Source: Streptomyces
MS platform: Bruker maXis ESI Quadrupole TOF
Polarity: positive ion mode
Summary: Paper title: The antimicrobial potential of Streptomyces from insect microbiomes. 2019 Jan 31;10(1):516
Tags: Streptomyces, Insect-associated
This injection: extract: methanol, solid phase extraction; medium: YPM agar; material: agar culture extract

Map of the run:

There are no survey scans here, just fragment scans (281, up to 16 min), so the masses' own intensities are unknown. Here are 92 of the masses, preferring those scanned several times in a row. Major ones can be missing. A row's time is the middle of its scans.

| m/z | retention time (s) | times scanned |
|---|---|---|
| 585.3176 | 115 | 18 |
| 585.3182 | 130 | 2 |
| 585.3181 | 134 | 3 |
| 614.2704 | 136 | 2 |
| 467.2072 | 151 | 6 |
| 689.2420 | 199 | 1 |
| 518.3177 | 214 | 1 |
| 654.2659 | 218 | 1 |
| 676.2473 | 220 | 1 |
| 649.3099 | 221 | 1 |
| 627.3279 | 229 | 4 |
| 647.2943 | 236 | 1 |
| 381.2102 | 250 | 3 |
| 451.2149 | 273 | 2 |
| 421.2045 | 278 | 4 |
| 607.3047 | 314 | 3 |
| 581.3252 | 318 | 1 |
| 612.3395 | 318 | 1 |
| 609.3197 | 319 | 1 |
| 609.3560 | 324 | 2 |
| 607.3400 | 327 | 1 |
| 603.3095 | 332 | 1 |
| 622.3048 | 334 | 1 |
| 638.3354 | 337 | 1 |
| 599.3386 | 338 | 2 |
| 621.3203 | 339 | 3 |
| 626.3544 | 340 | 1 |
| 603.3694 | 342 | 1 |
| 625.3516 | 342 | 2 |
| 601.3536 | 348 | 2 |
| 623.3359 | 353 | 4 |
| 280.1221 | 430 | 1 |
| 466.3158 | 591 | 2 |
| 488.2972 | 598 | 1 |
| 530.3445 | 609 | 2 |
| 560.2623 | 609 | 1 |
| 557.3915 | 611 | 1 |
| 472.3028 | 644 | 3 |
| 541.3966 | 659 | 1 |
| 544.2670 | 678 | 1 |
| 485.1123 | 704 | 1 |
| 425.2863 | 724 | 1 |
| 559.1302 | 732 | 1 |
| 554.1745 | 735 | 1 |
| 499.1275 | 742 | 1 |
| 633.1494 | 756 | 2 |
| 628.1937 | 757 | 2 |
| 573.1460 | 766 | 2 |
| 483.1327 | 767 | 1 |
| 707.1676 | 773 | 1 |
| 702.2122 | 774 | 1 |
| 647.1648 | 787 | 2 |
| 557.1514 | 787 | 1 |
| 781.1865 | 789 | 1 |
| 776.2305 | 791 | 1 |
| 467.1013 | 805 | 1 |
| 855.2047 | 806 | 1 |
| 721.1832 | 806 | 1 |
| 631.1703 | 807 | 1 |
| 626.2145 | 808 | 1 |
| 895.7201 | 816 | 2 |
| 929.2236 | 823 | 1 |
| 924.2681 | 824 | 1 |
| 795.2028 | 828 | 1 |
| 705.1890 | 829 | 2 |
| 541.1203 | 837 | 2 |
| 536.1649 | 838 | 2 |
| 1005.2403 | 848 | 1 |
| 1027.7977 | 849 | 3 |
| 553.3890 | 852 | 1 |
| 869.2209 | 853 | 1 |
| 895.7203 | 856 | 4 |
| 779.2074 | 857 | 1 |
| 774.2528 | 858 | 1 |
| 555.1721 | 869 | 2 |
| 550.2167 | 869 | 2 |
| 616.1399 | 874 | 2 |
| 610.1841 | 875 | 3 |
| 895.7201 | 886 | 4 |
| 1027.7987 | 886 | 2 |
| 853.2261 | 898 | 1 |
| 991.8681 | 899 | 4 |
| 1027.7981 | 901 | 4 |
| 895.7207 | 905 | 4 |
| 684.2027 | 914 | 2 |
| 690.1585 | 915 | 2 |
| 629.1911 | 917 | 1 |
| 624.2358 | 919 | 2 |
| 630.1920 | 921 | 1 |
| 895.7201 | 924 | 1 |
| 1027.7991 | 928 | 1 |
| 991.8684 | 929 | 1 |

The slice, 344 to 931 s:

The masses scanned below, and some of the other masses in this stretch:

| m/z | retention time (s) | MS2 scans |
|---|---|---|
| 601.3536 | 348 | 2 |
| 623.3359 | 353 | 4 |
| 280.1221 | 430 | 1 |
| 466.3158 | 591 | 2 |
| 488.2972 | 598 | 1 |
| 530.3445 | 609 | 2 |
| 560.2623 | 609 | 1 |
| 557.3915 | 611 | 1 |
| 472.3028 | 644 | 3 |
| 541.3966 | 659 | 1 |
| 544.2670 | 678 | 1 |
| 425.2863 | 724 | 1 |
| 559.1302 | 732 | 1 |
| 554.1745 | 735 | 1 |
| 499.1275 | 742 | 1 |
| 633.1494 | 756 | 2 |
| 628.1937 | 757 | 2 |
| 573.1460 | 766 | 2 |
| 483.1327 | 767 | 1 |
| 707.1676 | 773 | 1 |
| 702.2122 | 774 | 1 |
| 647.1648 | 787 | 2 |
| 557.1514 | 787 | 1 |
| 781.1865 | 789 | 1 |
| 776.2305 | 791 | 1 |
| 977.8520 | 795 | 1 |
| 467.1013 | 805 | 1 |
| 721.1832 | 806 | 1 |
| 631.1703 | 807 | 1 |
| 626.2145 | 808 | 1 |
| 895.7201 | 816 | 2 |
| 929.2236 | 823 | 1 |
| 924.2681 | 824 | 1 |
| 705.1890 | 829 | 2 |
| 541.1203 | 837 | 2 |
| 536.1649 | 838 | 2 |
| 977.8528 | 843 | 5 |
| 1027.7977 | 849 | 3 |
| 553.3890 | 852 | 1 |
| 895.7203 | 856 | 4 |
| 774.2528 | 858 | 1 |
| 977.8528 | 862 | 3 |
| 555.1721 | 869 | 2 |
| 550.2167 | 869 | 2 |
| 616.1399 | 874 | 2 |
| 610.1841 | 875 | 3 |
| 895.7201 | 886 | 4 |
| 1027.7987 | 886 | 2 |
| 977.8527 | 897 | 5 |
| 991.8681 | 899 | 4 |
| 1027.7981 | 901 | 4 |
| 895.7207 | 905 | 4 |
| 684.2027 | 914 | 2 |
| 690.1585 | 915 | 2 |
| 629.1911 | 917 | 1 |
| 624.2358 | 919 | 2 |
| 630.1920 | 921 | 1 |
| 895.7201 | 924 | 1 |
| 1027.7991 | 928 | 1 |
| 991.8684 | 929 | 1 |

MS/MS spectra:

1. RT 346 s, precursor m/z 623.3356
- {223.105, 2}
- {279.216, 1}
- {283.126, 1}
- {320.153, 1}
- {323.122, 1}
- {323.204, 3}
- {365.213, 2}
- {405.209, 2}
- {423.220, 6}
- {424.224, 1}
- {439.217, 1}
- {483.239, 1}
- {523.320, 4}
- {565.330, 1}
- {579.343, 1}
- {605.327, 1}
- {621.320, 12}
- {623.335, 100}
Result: Ion C27H48N6NaO9+, likely [M+Na]+ of C27H48N6O9; structure open. Confidence 0.94. Class: Macrolactams.
Assigned peaks:
- 605.327 = C27H46N6NaO8+ (H2O lost)
- 623.335 = C27H48N6NaO9+ (precursor)

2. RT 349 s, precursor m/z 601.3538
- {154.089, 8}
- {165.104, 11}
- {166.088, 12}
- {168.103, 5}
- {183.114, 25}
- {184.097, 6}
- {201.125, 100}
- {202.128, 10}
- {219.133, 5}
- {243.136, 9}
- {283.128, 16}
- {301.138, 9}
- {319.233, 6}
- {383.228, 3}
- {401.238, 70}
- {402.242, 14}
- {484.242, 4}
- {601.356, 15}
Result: [M+H]+, C27H48N6O9, O=C1CCC(=O)N(O)CCCCCNC(=O)CCC(=O)N(O)CCCCCNC(=O)CCC(=O)N(O)CCCCCN1, deferrioxamine E [level 2]. Class: Phenylpropanoids and polyketides / Macrolactams.
Assigned peaks:
- 165.104 = C9H13N2O+
- 166.088 = C9H12NO2+
- 168.103 = C9H14NO2+
- 183.114 = C9H15N2O2+
- 201.125 = C9H17N2O3+
- 319.233 = C14H31N4O4+
- 601.356 = C27H49N6O9+ (precursor)

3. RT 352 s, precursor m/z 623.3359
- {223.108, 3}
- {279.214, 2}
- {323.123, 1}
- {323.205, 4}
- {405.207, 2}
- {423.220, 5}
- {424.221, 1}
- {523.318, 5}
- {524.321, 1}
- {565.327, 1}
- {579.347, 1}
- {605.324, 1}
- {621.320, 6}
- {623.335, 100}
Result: Ion C27H48N6NaO9+, likely [M+Na]+ of C27H48N6O9; structure open. Confidence 0.96. Class: Macrolactams.
Assigned peaks:
- 579.347 = C26H48N6NaO7+ (CO2 lost)
- 605.324 = C27H46N6NaO8+ (H2O lost)
- 623.335 = C27H48N6NaO9+ (precursor)

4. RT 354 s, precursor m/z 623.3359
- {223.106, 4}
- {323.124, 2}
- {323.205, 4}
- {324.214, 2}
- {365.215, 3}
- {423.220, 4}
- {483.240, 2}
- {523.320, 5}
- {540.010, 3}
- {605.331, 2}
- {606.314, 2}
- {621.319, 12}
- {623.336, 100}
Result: Ion C27H48N6NaO9+, likely [M+Na]+ of C27H48N6O9; structure open. Confidence 0.93. Class: Macrolactams.
Assigned peaks:
- 605.331 = C27H46N6NaO8+ (H2O lost)
- 606.314 = C27H45N5NaO9+ (NH3 lost)
- 623.336 = C27H48N6NaO9+ (precursor)

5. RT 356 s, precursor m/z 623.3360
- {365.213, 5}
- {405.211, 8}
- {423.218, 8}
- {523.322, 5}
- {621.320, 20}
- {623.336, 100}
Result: Ion formula probably C27H48N6NaO9+. Confidence 0.57.

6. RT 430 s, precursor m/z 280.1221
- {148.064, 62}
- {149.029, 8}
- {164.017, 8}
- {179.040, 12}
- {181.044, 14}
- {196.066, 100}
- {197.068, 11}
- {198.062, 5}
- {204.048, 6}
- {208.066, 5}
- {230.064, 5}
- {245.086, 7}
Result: Ion C12H18N5OS+, likely [M+H]+ of C12H17N5OS; structure open. Confidence 0.96. Class: Imidazopyrimidines.
Assigned peaks:
- 164.017 = C8H6NOS+
- 179.040 = C7H7N4S+
- 181.044 = C8H9N2OS+ (C4H9N3 lost)
- 196.066 = C7H10N5S+ (C5H8O lost)
- 208.066 = C8H10N5S+ (C4H8O lost)
- 245.086 = C12H13N4S+ (H2O + NH3 lost)

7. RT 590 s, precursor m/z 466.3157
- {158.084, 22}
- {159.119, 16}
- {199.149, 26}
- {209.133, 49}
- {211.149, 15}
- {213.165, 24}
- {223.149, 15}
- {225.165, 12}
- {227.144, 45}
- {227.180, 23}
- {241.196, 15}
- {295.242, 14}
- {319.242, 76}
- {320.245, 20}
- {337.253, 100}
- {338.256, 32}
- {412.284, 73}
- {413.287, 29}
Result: Level 3: C26H43NO6 | [M+H]+ | glycocholic acid or isomer | C(CC(C)C1CCC2C3C(O)CC4CC(O)CCC4(C)C3CC(O)C12C)C(=O)NCC(=O)O. Class: Lipids and lipid-like molecules / Steroids and steroid derivatives.
Assigned peaks:
- 159.119 = C12H15+
- 199.149 = C15H19+
- 209.133 = C16H17+
- 211.149 = C16H19+
- 213.165 = C16H21+
- 223.149 = C17H19+
- 225.165 = C17H21+
- 227.144 = C16H19O+
- 227.180 = C17H23+
- 241.196 = C18H25+
- 319.242 = C24H31+
- 337.253 = C24H33O+
- 412.284 = C26H38NO3+ (3 H2O lost)

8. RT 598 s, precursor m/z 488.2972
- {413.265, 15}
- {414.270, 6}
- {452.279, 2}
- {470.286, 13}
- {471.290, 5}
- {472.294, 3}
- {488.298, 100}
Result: Likely glycocholic acid, CC(CCC(=O)NCC(=O)O)C1CCC2C3C(O)CC4CC(O)CCC4(C)C3CC(O)C12C or a close isomer (C26H43NO6, [M+Na]+). Confidence 0.81. Class: Steroids and steroid derivatives.
Assigned peaks:
- 413.265 = C24H38NaO4+ (C2H5NO2 lost)
- 470.286 = C26H41NNaO5+ (H2O lost)
- 488.298 = C26H43NNaO6+ (precursor)
Possible structures for C26H43NO6 [M+Na]+ (probability):
- 39% glycocholic acid, CC(CCC(=O)NCC(=O)O)C1CCC2C3C(O)CC4CC(O)CCC4(C)C3CC(O)C12C
- 11% CC(CCC(=O)NCC(=O)O)C1CCC2C3CC(O)C4CC(O)CCC4(C)C3CC(O)C12C
- 5% CC(CCC(=O)NCC(=O)O)C1CCC2C3(O)CCC4CC(O)CCC4(C)C3CC(O)C12C
- 45% other

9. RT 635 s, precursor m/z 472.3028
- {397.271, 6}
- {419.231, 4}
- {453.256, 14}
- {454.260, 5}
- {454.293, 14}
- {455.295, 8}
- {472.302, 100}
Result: Likely glycodeoxycholic acid, CC(CCC(=O)NCC(=O)O)C1CCC2C3CCC4CC(O)CCC4(C)C3CC(O)C12C or a close isomer (C26H43NO5, [M+Na]+).

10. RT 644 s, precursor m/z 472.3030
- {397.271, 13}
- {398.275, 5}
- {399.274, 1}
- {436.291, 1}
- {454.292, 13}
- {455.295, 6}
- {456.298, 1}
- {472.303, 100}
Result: [M+Na]+ of C26H43NO5; best candidate, uncertain: glycodeoxycholic acid, CC(CCC(=O)NCC(=O)O)C1CCC2C3CCC4CC(O)CCC4(C)C3CC(O)C12C. Confidence 0.68. Class: Steroids and steroid derivatives.
Assigned peaks:
- 397.271 = C24H38NaO3+ (C2H5NO2 lost)
- 454.292 = C26H41NNaO4+ (H2O lost)
- 472.303 = C26H43NNaO5+ (precursor)
Possible structures for C26H43NO5 [M+Na]+ (probability):
- 68% glycodeoxycholic acid, CC(CCC(=O)NCC(=O)O)C1CCC2C3CCC4CC(O)CCC4(C)C3CC(O)C12C
- 4% Glycoursodeoxycholic acid, CC(CCC(=O)NCC(=O)O)C1CCC2C3C(O)CC4CC(O)CCC4(C)C3CCC12C
- 4% Glycohyodeoxycholic acid, CC(CCC(=O)NCC(=O)O)C1CCC2C3CC(O)C4CC(O)CCC4(C)C3CCC12C
- 24% other

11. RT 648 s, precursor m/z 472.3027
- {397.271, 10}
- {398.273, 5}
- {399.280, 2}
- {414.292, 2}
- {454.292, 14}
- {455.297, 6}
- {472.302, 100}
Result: [M+Na]+ of C26H43NO5; best candidate, uncertain: glycodeoxycholic acid, CC(CCC(=O)NCC(=O)O)C1CCC2C3CCC4CC(O)CCC4(C)C3CC(O)C12C. Confidence 0.68. Class: Steroids and steroid derivatives.
Assigned peaks:
- 397.271 = C24H38NaO3+ (C2H5NO2 lost)
- 454.292 = C26H41NNaO4+ (H2O lost)
- 472.302 = C26H43NNaO5+ (precursor)
Possible structures for C26H43NO5 [M+Na]+ (probability):
- 68% glycodeoxycholic acid, CC(CCC(=O)NCC(=O)O)C1CCC2C3CCC4CC(O)CCC4(C)C3CC(O)C12C
- 4% Glycoursodeoxycholic acid, CC(CCC(=O)NCC(=O)O)C1CCC2C3C(O)CC4CC(O)CCC4(C)C3CCC12C
- 4% Glycohyodeoxycholic acid, CC(CCC(=O)NCC(=O)O)C1CCC2C3CC(O)C4CC(O)CCC4(C)C3CCC12C
- 24% other

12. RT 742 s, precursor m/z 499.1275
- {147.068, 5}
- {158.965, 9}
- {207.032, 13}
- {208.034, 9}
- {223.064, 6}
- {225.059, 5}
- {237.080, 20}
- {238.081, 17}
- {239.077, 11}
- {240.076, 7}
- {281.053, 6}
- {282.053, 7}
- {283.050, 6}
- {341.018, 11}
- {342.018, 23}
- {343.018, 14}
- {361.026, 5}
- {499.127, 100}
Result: Likely metal adduct ion. Confidence 0.62.

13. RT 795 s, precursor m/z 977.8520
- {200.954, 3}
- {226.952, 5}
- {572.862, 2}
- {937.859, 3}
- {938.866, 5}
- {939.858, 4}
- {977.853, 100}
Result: Likely siloxane background ion. This scan alone may not settle the call. Confidence 0.93.

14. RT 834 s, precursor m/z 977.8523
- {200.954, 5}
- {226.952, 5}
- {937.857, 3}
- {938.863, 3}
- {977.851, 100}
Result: Likely siloxane background ion. This scan alone may not settle the call. Confidence 0.93.

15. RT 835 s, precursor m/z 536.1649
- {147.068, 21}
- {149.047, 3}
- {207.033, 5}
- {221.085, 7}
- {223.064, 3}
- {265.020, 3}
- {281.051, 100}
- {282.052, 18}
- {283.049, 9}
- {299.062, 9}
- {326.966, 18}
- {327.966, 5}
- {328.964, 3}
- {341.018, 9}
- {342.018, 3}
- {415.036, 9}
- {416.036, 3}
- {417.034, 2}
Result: Likely siloxane background ion. Confidence 0.95.

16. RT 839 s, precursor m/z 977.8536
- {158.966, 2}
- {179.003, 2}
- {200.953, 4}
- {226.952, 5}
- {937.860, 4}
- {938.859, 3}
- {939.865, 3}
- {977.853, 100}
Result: Likely siloxane background ion. This scan alone may not settle the call. Confidence 0.93.

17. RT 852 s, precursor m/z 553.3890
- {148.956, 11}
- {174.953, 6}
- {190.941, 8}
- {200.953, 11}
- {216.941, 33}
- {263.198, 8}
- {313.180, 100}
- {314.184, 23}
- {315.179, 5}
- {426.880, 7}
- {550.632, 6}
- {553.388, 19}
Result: Ion formula probably C30H58NaO5S+. Confidence 0.67.
Assigned peaks:
- 263.198 = C15H28NaO2+
- 313.180 = C15H30NaO3S+
- 553.388 = C30H58NaO5S+ (precursor)
Possible structures for C30H58O5S [M+Na]+ (probability):
- 35% Didodecyl 3,3'-sulphinylbispropionate, CCCCCCCCCCCCOC(=O)CC[S+]([O-])CCC(=O)OCCCCCCCCCCCC
- 65% other

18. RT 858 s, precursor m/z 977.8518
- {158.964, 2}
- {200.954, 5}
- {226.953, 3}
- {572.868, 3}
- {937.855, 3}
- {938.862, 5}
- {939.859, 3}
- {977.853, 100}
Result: Likely siloxane background ion. This scan alone may not settle the call. Confidence 0.93.

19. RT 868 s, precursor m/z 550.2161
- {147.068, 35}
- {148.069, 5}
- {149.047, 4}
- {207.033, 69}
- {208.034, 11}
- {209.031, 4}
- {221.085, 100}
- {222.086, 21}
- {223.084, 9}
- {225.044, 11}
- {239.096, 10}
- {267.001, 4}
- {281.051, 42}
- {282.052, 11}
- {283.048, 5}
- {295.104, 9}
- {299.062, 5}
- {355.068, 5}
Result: Likely siloxane background ion. Confidence 0.95.

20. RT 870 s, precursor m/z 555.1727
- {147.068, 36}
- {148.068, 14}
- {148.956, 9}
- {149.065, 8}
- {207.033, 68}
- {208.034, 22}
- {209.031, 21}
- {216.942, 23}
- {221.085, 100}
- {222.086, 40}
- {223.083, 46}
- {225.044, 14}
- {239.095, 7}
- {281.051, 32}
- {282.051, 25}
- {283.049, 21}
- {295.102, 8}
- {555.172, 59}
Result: Likely siloxane background ion. Confidence 0.95.

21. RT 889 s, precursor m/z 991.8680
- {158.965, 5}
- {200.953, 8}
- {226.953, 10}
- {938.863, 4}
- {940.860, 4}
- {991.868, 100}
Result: Likely siloxane background ion. This scan alone may not settle the call. Confidence 0.92.

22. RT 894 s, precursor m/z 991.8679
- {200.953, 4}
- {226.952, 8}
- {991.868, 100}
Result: Likely siloxane background ion. This scan alone may not settle the call. Confidence 0.93.

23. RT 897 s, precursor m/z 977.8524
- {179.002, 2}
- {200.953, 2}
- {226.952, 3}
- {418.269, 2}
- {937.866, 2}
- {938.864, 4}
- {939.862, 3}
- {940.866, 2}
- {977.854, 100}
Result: Likely siloxane background ion. This scan alone may not settle the call. Confidence 0.93.

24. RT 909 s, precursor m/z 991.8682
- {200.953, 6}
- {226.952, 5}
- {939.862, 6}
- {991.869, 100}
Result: Likely siloxane background ion. This scan alone may not settle the call. Confidence 0.93.

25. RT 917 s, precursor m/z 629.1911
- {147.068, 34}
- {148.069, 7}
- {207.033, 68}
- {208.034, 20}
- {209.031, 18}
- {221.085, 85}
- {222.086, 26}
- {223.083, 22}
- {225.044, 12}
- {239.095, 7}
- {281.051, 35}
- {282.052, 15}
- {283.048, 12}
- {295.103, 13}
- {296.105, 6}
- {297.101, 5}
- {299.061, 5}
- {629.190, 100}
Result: Likely siloxane background ion. Confidence 0.95.

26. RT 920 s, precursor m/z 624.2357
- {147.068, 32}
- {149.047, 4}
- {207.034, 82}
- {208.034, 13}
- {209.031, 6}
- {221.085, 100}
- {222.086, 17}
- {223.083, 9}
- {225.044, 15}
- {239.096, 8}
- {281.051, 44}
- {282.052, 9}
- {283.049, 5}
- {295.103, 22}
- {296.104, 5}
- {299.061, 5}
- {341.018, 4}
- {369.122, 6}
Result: Likely siloxane background ion. Confidence 0.95.

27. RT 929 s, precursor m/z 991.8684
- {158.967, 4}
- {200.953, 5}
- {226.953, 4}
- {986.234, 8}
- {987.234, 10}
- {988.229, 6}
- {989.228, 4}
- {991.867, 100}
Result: Likely siloxane background ion. This scan alone may not settle the call. Confidence 0.93.

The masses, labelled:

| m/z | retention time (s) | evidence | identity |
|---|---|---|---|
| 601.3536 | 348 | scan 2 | putatively deferrioxamine E, C27H48N6O9 [M+H]+ |
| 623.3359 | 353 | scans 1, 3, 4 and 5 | probably C27H48N6O9 [M+Na]+ |
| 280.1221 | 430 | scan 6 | probably C12H17N5OS [M+H]+ |
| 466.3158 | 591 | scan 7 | tentatively glycocholic acid or an isomer, C26H43NO6 [M+H]+ |
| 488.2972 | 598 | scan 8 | likely glycocholic acid or an isomer, C26H43NO6 [M+Na]+ |
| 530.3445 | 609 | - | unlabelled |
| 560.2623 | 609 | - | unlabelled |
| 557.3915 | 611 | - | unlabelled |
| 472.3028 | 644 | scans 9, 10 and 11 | likely glycodeoxycholic acid or an isomer, C26H43NO5 [M+Na]+ |
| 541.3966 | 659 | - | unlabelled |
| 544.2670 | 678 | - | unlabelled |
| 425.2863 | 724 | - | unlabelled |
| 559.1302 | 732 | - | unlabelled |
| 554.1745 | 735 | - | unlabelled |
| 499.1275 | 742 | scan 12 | probably a metal adduct ion |
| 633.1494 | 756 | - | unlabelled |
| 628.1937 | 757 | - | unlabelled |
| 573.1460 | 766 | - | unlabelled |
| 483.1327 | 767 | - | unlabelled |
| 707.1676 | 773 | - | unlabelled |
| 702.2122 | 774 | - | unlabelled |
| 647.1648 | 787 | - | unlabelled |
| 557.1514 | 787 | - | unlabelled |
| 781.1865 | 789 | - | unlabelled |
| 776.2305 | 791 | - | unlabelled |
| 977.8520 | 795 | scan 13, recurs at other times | probably a siloxane background ion (perhaps background, or a peak's tail) |
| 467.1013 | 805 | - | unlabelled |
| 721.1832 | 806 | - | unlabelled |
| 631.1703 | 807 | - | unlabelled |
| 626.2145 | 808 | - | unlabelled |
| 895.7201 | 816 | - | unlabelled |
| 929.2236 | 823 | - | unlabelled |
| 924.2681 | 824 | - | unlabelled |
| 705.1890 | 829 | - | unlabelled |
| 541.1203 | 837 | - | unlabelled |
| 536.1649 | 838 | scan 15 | probably a siloxane background ion |
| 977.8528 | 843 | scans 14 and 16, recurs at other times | probably a siloxane background ion (perhaps background, or a peak's tail) |
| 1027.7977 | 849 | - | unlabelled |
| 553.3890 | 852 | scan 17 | tentatively C30H58NaO5S+ |
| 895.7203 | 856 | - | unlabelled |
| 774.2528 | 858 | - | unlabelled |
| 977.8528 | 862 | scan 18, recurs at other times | probably a siloxane background ion (perhaps background, or a peak's tail) |
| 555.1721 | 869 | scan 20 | probably a siloxane background ion |
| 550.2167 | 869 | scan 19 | probably a siloxane background ion |
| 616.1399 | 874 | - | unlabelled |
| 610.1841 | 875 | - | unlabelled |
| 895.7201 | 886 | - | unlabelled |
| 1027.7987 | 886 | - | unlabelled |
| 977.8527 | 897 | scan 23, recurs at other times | probably a siloxane background ion (perhaps background, or a peak's tail) |
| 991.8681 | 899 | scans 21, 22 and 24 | probably a siloxane background ion |
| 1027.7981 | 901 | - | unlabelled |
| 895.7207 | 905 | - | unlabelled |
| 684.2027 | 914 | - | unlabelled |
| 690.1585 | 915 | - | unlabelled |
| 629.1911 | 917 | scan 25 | probably a siloxane background ion |
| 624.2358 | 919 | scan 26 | probably a siloxane background ion |
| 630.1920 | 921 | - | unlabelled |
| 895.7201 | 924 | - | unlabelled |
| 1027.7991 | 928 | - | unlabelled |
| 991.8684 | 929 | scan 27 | probably a siloxane background ion |